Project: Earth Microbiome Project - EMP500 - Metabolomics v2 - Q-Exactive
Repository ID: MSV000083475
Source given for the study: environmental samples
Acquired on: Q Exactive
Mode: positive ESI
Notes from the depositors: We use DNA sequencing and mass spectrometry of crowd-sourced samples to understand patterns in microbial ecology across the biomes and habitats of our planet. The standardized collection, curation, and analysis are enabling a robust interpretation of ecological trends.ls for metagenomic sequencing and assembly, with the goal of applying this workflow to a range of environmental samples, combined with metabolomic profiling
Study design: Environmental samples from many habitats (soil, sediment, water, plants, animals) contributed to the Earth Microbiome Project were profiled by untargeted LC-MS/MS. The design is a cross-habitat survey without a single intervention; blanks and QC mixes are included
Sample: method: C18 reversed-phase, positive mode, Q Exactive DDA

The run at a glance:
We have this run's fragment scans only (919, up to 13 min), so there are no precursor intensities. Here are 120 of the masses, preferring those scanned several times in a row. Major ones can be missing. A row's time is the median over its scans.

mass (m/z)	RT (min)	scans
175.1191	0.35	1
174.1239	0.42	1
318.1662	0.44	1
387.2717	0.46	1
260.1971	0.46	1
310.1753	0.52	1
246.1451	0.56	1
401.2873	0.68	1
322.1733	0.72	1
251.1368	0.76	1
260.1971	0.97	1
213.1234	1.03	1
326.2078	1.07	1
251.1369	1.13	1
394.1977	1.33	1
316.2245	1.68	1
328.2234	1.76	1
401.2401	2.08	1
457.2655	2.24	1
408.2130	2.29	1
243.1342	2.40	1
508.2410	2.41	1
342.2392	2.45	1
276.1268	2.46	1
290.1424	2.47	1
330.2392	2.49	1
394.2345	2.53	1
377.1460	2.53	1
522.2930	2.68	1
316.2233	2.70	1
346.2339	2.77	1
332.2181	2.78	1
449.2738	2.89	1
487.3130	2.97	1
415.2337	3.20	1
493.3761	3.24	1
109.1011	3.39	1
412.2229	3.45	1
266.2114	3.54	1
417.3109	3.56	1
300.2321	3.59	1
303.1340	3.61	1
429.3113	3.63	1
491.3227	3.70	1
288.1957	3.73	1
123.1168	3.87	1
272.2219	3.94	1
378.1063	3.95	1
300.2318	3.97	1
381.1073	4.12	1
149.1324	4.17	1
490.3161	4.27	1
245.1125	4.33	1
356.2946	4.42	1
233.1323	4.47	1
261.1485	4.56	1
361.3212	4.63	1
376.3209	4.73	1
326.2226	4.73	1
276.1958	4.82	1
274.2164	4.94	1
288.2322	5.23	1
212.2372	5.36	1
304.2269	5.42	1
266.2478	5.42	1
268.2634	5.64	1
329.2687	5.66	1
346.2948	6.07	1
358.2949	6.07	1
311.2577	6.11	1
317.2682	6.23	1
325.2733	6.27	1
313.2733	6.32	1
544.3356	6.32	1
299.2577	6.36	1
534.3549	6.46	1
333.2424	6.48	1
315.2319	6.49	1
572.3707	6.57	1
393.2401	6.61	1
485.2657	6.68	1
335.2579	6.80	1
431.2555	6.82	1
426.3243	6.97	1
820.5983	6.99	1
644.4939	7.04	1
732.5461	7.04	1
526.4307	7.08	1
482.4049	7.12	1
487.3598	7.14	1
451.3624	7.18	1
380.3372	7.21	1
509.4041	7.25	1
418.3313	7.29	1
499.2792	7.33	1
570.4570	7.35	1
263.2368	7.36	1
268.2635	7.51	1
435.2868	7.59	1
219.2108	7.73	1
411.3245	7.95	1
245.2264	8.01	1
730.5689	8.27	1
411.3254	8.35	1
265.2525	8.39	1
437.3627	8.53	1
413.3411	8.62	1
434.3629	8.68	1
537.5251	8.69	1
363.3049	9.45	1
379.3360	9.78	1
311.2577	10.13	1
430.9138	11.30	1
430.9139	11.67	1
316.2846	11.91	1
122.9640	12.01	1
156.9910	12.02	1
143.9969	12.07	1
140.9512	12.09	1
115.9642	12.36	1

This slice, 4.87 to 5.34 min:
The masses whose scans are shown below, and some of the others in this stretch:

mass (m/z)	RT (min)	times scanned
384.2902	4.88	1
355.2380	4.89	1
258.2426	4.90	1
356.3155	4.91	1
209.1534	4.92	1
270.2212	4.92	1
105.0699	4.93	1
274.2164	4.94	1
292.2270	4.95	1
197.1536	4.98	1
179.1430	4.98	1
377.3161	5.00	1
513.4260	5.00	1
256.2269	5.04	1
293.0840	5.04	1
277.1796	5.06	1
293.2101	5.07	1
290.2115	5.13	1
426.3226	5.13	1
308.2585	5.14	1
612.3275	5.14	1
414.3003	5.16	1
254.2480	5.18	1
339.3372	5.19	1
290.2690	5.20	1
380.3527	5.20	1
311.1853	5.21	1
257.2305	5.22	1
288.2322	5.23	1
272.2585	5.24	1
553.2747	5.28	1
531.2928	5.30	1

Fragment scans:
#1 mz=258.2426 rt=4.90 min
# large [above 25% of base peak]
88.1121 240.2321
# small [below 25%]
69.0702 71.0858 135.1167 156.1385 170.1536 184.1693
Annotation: Ion C15H32NO2+, likely [M+H]+ of C15H31NO2; structure open. Class: Fatty Acyls.
Chance of each structure for C15H31NO2 [M+H]+: 3-hydroxydecanoyl amylamine, CCCCCCCC(O)CC(=O)NCCCCC (27%); not listed (73%)
Peak formulas, by exact mass: 69.0702 C5H9+; 71.0858 C5H11+; 88.1121 C5H14N+; 156.1385 C9H18NO+; 240.2321 C15H30NO+ (loss of H2O)

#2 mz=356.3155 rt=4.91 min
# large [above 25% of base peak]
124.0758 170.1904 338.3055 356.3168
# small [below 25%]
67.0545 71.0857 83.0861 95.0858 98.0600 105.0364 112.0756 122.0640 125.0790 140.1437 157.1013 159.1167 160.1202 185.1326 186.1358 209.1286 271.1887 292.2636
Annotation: The ion is C21H42NO3+.
Chance of each structure: Glycidyl oleate, CCCCCCCCC=CCCCCCCCC(=O)OCC1CO1 as [M+NH4]+ (7%); Serinolamide C, CCCCCCCCCCCCCC=C(C)C(=O)NC(CO)COC as [M+H]+ (5%); N-(2,3-dihydroxypropyl)octadec-9-enamide, CCCCCCCCC=CCCCCCCCC(=O)NCC(O)CO as [M+H]+ (3%); not listed (85%)
Peak formulas, by exact mass: 67.0545 C5H7+; 71.0857 C5H11+; 83.0861 C6H11+; 95.0858 C7H11+; 98.0600 C5H8NO+; 112.0756 C6H10NO+; 124.0758 C7H10NO+; 140.1437 C9H18N+; 157.1013 C12H13+; 159.1167 C12H15+; 170.1904 C11H24N+; 185.1326 C14H17+; 292.2636 C19H34NO+; 338.3055 C21H40NO2+ (loss of H2O); 356.3168 precursor

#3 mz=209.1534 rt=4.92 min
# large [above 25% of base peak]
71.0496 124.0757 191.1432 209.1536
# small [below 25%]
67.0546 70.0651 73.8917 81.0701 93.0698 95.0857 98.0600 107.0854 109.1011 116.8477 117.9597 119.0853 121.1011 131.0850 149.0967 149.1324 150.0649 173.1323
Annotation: The ion is C13H21O2+.
Chance of each structure for C13H20O2 [M+H]+: CC(=O)C=CC12OC1(C)CCCC2(C)C (32%); CC(=O)C=CC1C(C)(C)CCC2OC21C (7%); not listed (61%)
Peak formulas, by exact mass: 67.0546 C5H7+; 71.0496 C4H7O+; 81.0701 C6H9+; 93.0698 C7H9+; 95.0857 C7H11+; 107.0854 C8H11+; 109.1011 C8H13+; 119.0853 C9H11+ (loss of C4H10O2); 121.1011 C9H13+ (loss of C4H8O2); 131.0850 C10H11+; 149.0967 C10H13O+ (loss of C3H8O); 149.1324 C11H17+ (loss of C2H4O2); 173.1323 C13H17+ (loss of 2 H2O); 191.1432 C13H19O+ (loss of H2O); 209.1536 precursor

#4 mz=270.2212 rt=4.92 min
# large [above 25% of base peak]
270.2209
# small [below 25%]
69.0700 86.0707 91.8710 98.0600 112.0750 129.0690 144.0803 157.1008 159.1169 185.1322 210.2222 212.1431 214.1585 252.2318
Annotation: Tentative composition C19H28N+.
Peak formulas, by exact mass: 69.0700 C5H9+; 129.0690 C10H9+; 144.0803 C10H10N+; 157.1008 C12H13+; 159.1169 C12H15+; 185.1322 C14H17+ (loss of C5H11N); 212.1431 C15H18N+ (loss of C4H10); 214.1585 C15H20N+ (loss of C4H8); 270.2209 precursor

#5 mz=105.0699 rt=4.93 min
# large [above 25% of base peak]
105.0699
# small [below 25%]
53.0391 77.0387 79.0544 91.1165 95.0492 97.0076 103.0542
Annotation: The ion is C8H9+.

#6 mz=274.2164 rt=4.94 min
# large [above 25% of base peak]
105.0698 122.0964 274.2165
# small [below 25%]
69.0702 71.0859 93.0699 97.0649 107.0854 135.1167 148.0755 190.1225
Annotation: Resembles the [M+H-H2O]+ spectrum of 3-hydroxylauroyl phenethylamine (CCCCCCCCCC(O)CC(=O)NCCc1ccccc1, m/z 302.2478); the precursor differs by -C2H4. 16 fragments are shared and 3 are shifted. Ion formula C18H28NO+.
Peak formulas, by exact mass: 69.0702 C5H9+; 71.0859 C5H11+; 93.0699 C7H9+; 97.0649 C6H9O+; 105.0698 C8H9+; 107.0854 C8H11+; 122.0964 C8H12N+; 135.1167 C10H15+; 148.0755 C9H10NO+; 190.1225 C12H16NO+ (loss of C6H12); 274.2165 precursor

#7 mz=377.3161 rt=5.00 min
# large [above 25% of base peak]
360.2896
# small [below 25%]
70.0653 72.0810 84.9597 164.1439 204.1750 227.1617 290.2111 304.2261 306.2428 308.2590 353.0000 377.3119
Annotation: The ion is C23H41N2O2+.
Peak formulas, by exact mass: 70.0653 C4H8N+; 72.0810 C4H10N+; 290.2111 C18H28NO2+ (loss of C5H13N); 306.2428 C19H32NO2+ (loss of C4H9N); 308.2590 C19H34NO2+ (loss of C4H7N); 360.2896 C23H38NO2+ (loss of NH3); 377.3119 precursor

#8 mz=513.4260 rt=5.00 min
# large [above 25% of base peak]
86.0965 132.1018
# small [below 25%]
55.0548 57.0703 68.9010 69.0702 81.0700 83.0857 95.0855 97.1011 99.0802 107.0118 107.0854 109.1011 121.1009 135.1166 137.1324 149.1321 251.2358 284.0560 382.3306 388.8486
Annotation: Ion C29H57N2O5+, likely [M+H]+ of C29H56N2O5; structure open.
Peak formulas, by exact mass: 55.0548 C4H7+; 57.0703 C4H9+; 69.0702 C5H9+; 81.0700 C6H9+; 83.0857 C6H11+; 86.0965 C5H12N+; 95.0855 C7H11+; 97.1011 C7H13+; 99.0802 C6H11O+; 107.0854 C8H11+; 109.1011 C8H13+; 132.1018 C6H14NO2+; 135.1166 C10H15+; 137.1324 C10H17+; 149.1321 C11H17+; 251.2358 C17H31O+

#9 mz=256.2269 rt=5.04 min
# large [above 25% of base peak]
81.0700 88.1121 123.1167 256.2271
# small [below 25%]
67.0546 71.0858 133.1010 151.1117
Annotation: Ion C15H30NO2+, likely [M+H]+ of C15H29NO2; structure open.
Peak formulas, by exact mass: 67.0546 C5H7+; 71.0858 C5H11+; 81.0700 C6H9+; 88.1121 C5H14N+; 123.1167 C9H15+; 256.2271 precursor

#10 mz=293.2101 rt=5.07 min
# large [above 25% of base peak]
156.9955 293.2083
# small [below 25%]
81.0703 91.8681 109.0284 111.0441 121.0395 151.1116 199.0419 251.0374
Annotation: Low-mass fragments fit 151.1116 C10H15O+, 111.0441 C6H7O2+, 109.0284 C6H5O2+. No formula scored well. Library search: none.

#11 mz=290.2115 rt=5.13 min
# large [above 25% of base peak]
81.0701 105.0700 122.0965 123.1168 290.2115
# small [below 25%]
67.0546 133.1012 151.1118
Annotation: Ion C18H28NO2+, likely [M+H]+ of C18H27NO2; structure open.
Peak formulas, by exact mass: 67.0546 C5H7+; 81.0701 C6H9+; 105.0700 C8H9+; 122.0965 C8H12N+; 123.1168 C9H15+; 151.1118 C10H15O+; 290.2115 precursor

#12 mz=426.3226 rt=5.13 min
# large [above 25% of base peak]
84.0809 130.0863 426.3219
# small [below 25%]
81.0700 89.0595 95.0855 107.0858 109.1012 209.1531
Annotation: Tentative composition C24H44NO5+. Class: Carboxylic acids and derivatives.
Peak formulas, by exact mass: 84.0809 C5H10N+; 95.0855 C7H11+; 130.0863 C6H12NO2+; 426.3219 precursor

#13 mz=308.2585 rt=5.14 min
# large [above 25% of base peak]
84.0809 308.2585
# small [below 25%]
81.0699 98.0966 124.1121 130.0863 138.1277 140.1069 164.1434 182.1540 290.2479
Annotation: Ion C19H34NO2+, likely [M+H]+ of C19H33NO2; structure open.
Peak formulas, by exact mass: 84.0809 C5H10N+; 98.0966 C6H12N+; 138.1277 C9H16N+; 164.1434 C11H18N+; 182.1540 C11H20NO+; 290.2479 C19H32NO+ (loss of H2O); 308.2585 precursor

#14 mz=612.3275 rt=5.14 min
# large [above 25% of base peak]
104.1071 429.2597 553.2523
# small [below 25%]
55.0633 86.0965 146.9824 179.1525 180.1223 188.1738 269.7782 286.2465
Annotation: Ion C29H52NNaO9P+, likely [M+Na]+ of C29H52NO9P; structure open.
Peak formulas, by exact mass: 86.0965 C5H12N+; 104.1071 C5H14NO+; 146.9824 C2H5NaO4P+; 180.1223 C7H18NO4+; 553.2523 C26H43NaO9P+ (loss of C3H9N)

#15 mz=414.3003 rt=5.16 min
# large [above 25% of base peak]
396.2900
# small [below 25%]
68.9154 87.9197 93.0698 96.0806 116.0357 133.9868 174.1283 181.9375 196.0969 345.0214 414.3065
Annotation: Ion C26H40NO3+, likely [M+H]+ of C26H39NO3; structure open.
Peak formulas, by exact mass: 93.0698 C7H9+; 96.0806 C6H10N+; 174.1283 C12H16N+; 396.2900 C26H38NO2+ (loss of H2O)

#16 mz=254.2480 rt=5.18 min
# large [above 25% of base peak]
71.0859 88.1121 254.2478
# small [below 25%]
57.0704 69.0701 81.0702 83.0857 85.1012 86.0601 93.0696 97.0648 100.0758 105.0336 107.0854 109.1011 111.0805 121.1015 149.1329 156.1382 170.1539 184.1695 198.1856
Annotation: The ion is C16H32NO+. Class: Fatty Acyls.
Peak formulas, by exact mass: 57.0704 C4H9+; 69.0701 C5H9+; 71.0859 C5H11+; 83.0857 C6H11+; 85.1012 C6H13+; 88.1121 C5H14N+; 100.0758 C5H10NO+; 121.1015 C9H13+; 156.1382 C9H18NO+ (loss of C7H14); 170.1539 C10H20NO+ (loss of C6H12); 184.1695 C11H22NO+ (loss of C5H10); 198.1856 C12H24NO+ (loss of C4H8); 254.2478 precursor

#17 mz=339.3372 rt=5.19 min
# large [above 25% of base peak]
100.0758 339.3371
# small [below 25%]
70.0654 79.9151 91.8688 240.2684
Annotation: The ion is C21H43N2O+.
Peak formulas, by exact mass: 100.0758 C5H10NO+; 240.2684 C16H34N+ (loss of C5H9NO); 339.3371 precursor

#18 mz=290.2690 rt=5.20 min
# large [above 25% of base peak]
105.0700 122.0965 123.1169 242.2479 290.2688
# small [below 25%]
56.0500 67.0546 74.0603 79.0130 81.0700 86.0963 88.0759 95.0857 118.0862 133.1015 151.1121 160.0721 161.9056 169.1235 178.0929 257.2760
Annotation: Tentative composition C16H36NO3+.
Chance of each structure for C16H36NO3 [M]+: CCCCCCCCCCCC[N+](CO)(CO)CCO (in silico) (11%); dodecyl-hydroxy-bis(2-hydroxyethyl)azanium, CCCCCCCCCCCC[N+](O)(CCO)CCO (3%); not listed (86%)
Peak formulas, by exact mass: 56.0500 C3H6N+; 67.0546 C5H7+; 74.0603 C3H8NO+; 81.0700 C6H9+; 88.0759 C4H10NO+; 105.0700 C8H9+; 118.0862 C5H12NO2+; 122.0965 C8H12N+; 123.1169 C9H15+; 133.1015 C10H13+; 151.1121 C10H15O+; 242.2479 C15H32NO+ (loss of CH4O2); 290.2688 precursor

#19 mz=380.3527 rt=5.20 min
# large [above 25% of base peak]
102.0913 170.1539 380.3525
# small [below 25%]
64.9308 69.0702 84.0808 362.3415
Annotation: The ion is C24H46NO2+.
Peak formulas, by exact mass: 69.0702 C5H9+; 84.0808 C5H10N+; 102.0913 C5H12NO+; 170.1539 C10H20NO+; 362.3415 C24H44NO+ (loss of H2O); 380.3525 precursor

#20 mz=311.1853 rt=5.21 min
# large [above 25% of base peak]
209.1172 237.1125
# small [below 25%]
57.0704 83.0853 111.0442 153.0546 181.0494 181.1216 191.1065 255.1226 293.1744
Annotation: Ion C17H27O5+, likely [M+H]+ of C17H26O5; structure open.
Peak formulas, by exact mass: 57.0704 C4H9+; 111.0442 C6H7O2+; 153.0546 C8H9O3+; 209.1172 C12H17O3+; 237.1125 C13H17O4+ (loss of C4H10O); 255.1226 C13H19O5+ (loss of C4H8); 293.1744 C17H25O4+ (loss of H2O)

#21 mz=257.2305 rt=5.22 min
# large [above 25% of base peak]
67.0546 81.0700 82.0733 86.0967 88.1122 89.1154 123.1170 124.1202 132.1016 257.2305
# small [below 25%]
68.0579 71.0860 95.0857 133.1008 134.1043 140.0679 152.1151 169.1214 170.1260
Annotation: Low-mass fragments fit 88.1122 C5H14N+, 71.0860 C5H11+. No formula scored well. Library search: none.

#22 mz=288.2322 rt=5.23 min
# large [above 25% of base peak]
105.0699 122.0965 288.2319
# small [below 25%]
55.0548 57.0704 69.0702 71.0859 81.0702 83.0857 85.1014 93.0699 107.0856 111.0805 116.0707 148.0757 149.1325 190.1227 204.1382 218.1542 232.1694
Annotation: The ion is C19H30NO+.
Peak formulas, by exact mass: 69.0702 C5H9+; 83.0857 C6H11+; 105.0699 C8H9+; 122.0965 C8H12N+; 148.0757 C9H10NO+; 149.1325 C11H17+; 204.1382 C13H18NO+ (loss of C6H12); 218.1542 C14H20NO+ (loss of C5H10); 288.2319 precursor

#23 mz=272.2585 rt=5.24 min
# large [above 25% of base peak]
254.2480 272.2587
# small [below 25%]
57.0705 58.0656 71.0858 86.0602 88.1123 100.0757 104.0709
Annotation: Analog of 3-hydroxyheptadecanoyl amylamine (CCCCCCCCCCCCCCC(O)CC(=O)NCCCCC); mass difference -84.0939, -C6H12. (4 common, 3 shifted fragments) That gives C16H33NO2 ([M+H]+). Likely change: C6H12 fewer (shorter chain). The link is tentative.
Peak formulas, by exact mass: 57.0705 C4H9+; 71.0858 C5H11+; 86.0602 C4H8NO+; 88.1123 C5H14N+; 100.0757 C5H10NO+; 254.2480 C16H32NO+ (loss of H2O); 272.2587 precursor

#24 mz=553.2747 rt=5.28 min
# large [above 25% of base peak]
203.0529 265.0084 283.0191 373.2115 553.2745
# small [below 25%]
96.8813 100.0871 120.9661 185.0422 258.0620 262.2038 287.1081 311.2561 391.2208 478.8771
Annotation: Losses from the precursor: C6H10O5 to 391.2208, C6H12O6 to 373.2115. No formula scored well. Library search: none.

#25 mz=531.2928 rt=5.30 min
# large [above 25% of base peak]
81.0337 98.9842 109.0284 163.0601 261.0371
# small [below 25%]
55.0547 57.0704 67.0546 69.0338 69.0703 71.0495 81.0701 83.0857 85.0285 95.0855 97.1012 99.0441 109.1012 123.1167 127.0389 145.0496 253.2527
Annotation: Low-mass fragments fit 127.0389 C6H7O3+, 109.1012 C8H13+, 109.0284 C6H5O2+, 99.0441 C5H7O2+, 97.1012 C7H13+, 95.0855 C7H11+, 85.0285 C4H5O2+, 83.0857 C6H11+, 81.0701 C6H9+, 81.0337 C5H5O+, 71.0495 C4H7O+, 69.0703 C5H9+. Formula candidates: C28H44NaO8+ 0.24. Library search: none.

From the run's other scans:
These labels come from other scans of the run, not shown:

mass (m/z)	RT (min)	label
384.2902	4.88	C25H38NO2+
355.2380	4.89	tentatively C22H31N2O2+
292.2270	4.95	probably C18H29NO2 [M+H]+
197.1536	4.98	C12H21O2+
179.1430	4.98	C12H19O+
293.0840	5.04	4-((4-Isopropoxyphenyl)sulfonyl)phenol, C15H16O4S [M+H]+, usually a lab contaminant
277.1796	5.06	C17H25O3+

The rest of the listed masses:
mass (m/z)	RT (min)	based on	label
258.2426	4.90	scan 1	probably C15H31NO2 [M+H]+
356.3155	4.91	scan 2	C21H42NO3+
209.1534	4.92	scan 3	C13H21O2+
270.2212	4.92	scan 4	tentatively C19H28N+
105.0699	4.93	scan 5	probably C8H9+
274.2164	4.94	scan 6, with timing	probably [M+H-H2O]+ of the molecule that gives 292.2270 (C18H29NO2)
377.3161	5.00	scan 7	C23H41N2O2+
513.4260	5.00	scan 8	probably C29H56N2O5 [M+H]+
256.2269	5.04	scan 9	probably C15H29NO2 [M+H]+
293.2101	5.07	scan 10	unknown
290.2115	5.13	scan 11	probably C18H27NO2 [M+H]+
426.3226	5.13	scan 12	tentatively C24H44NO5+
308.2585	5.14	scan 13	probably C19H33NO2 [M+H]+
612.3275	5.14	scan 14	probably C29H52NO9P [M+Na]+
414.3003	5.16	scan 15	probably C26H39NO3 [M+H]+
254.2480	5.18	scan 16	C16H32NO+
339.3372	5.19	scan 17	C21H43N2O+
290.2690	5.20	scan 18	tentatively C16H36NO3+
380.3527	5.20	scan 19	C24H46NO2+
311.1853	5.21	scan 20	probably C17H26O5 [M+H]+
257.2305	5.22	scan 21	unknown
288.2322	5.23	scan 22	C19H30NO+
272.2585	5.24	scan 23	probably C16H33NO2 [M+H]+
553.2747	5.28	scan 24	unknown
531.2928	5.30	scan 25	unknown

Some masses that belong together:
- At 4.95 min, 2 masses probably come from one molecule, C18H29NO2: 292.2270 [M+H]+ and 274.2164 [M+H-H2O]+.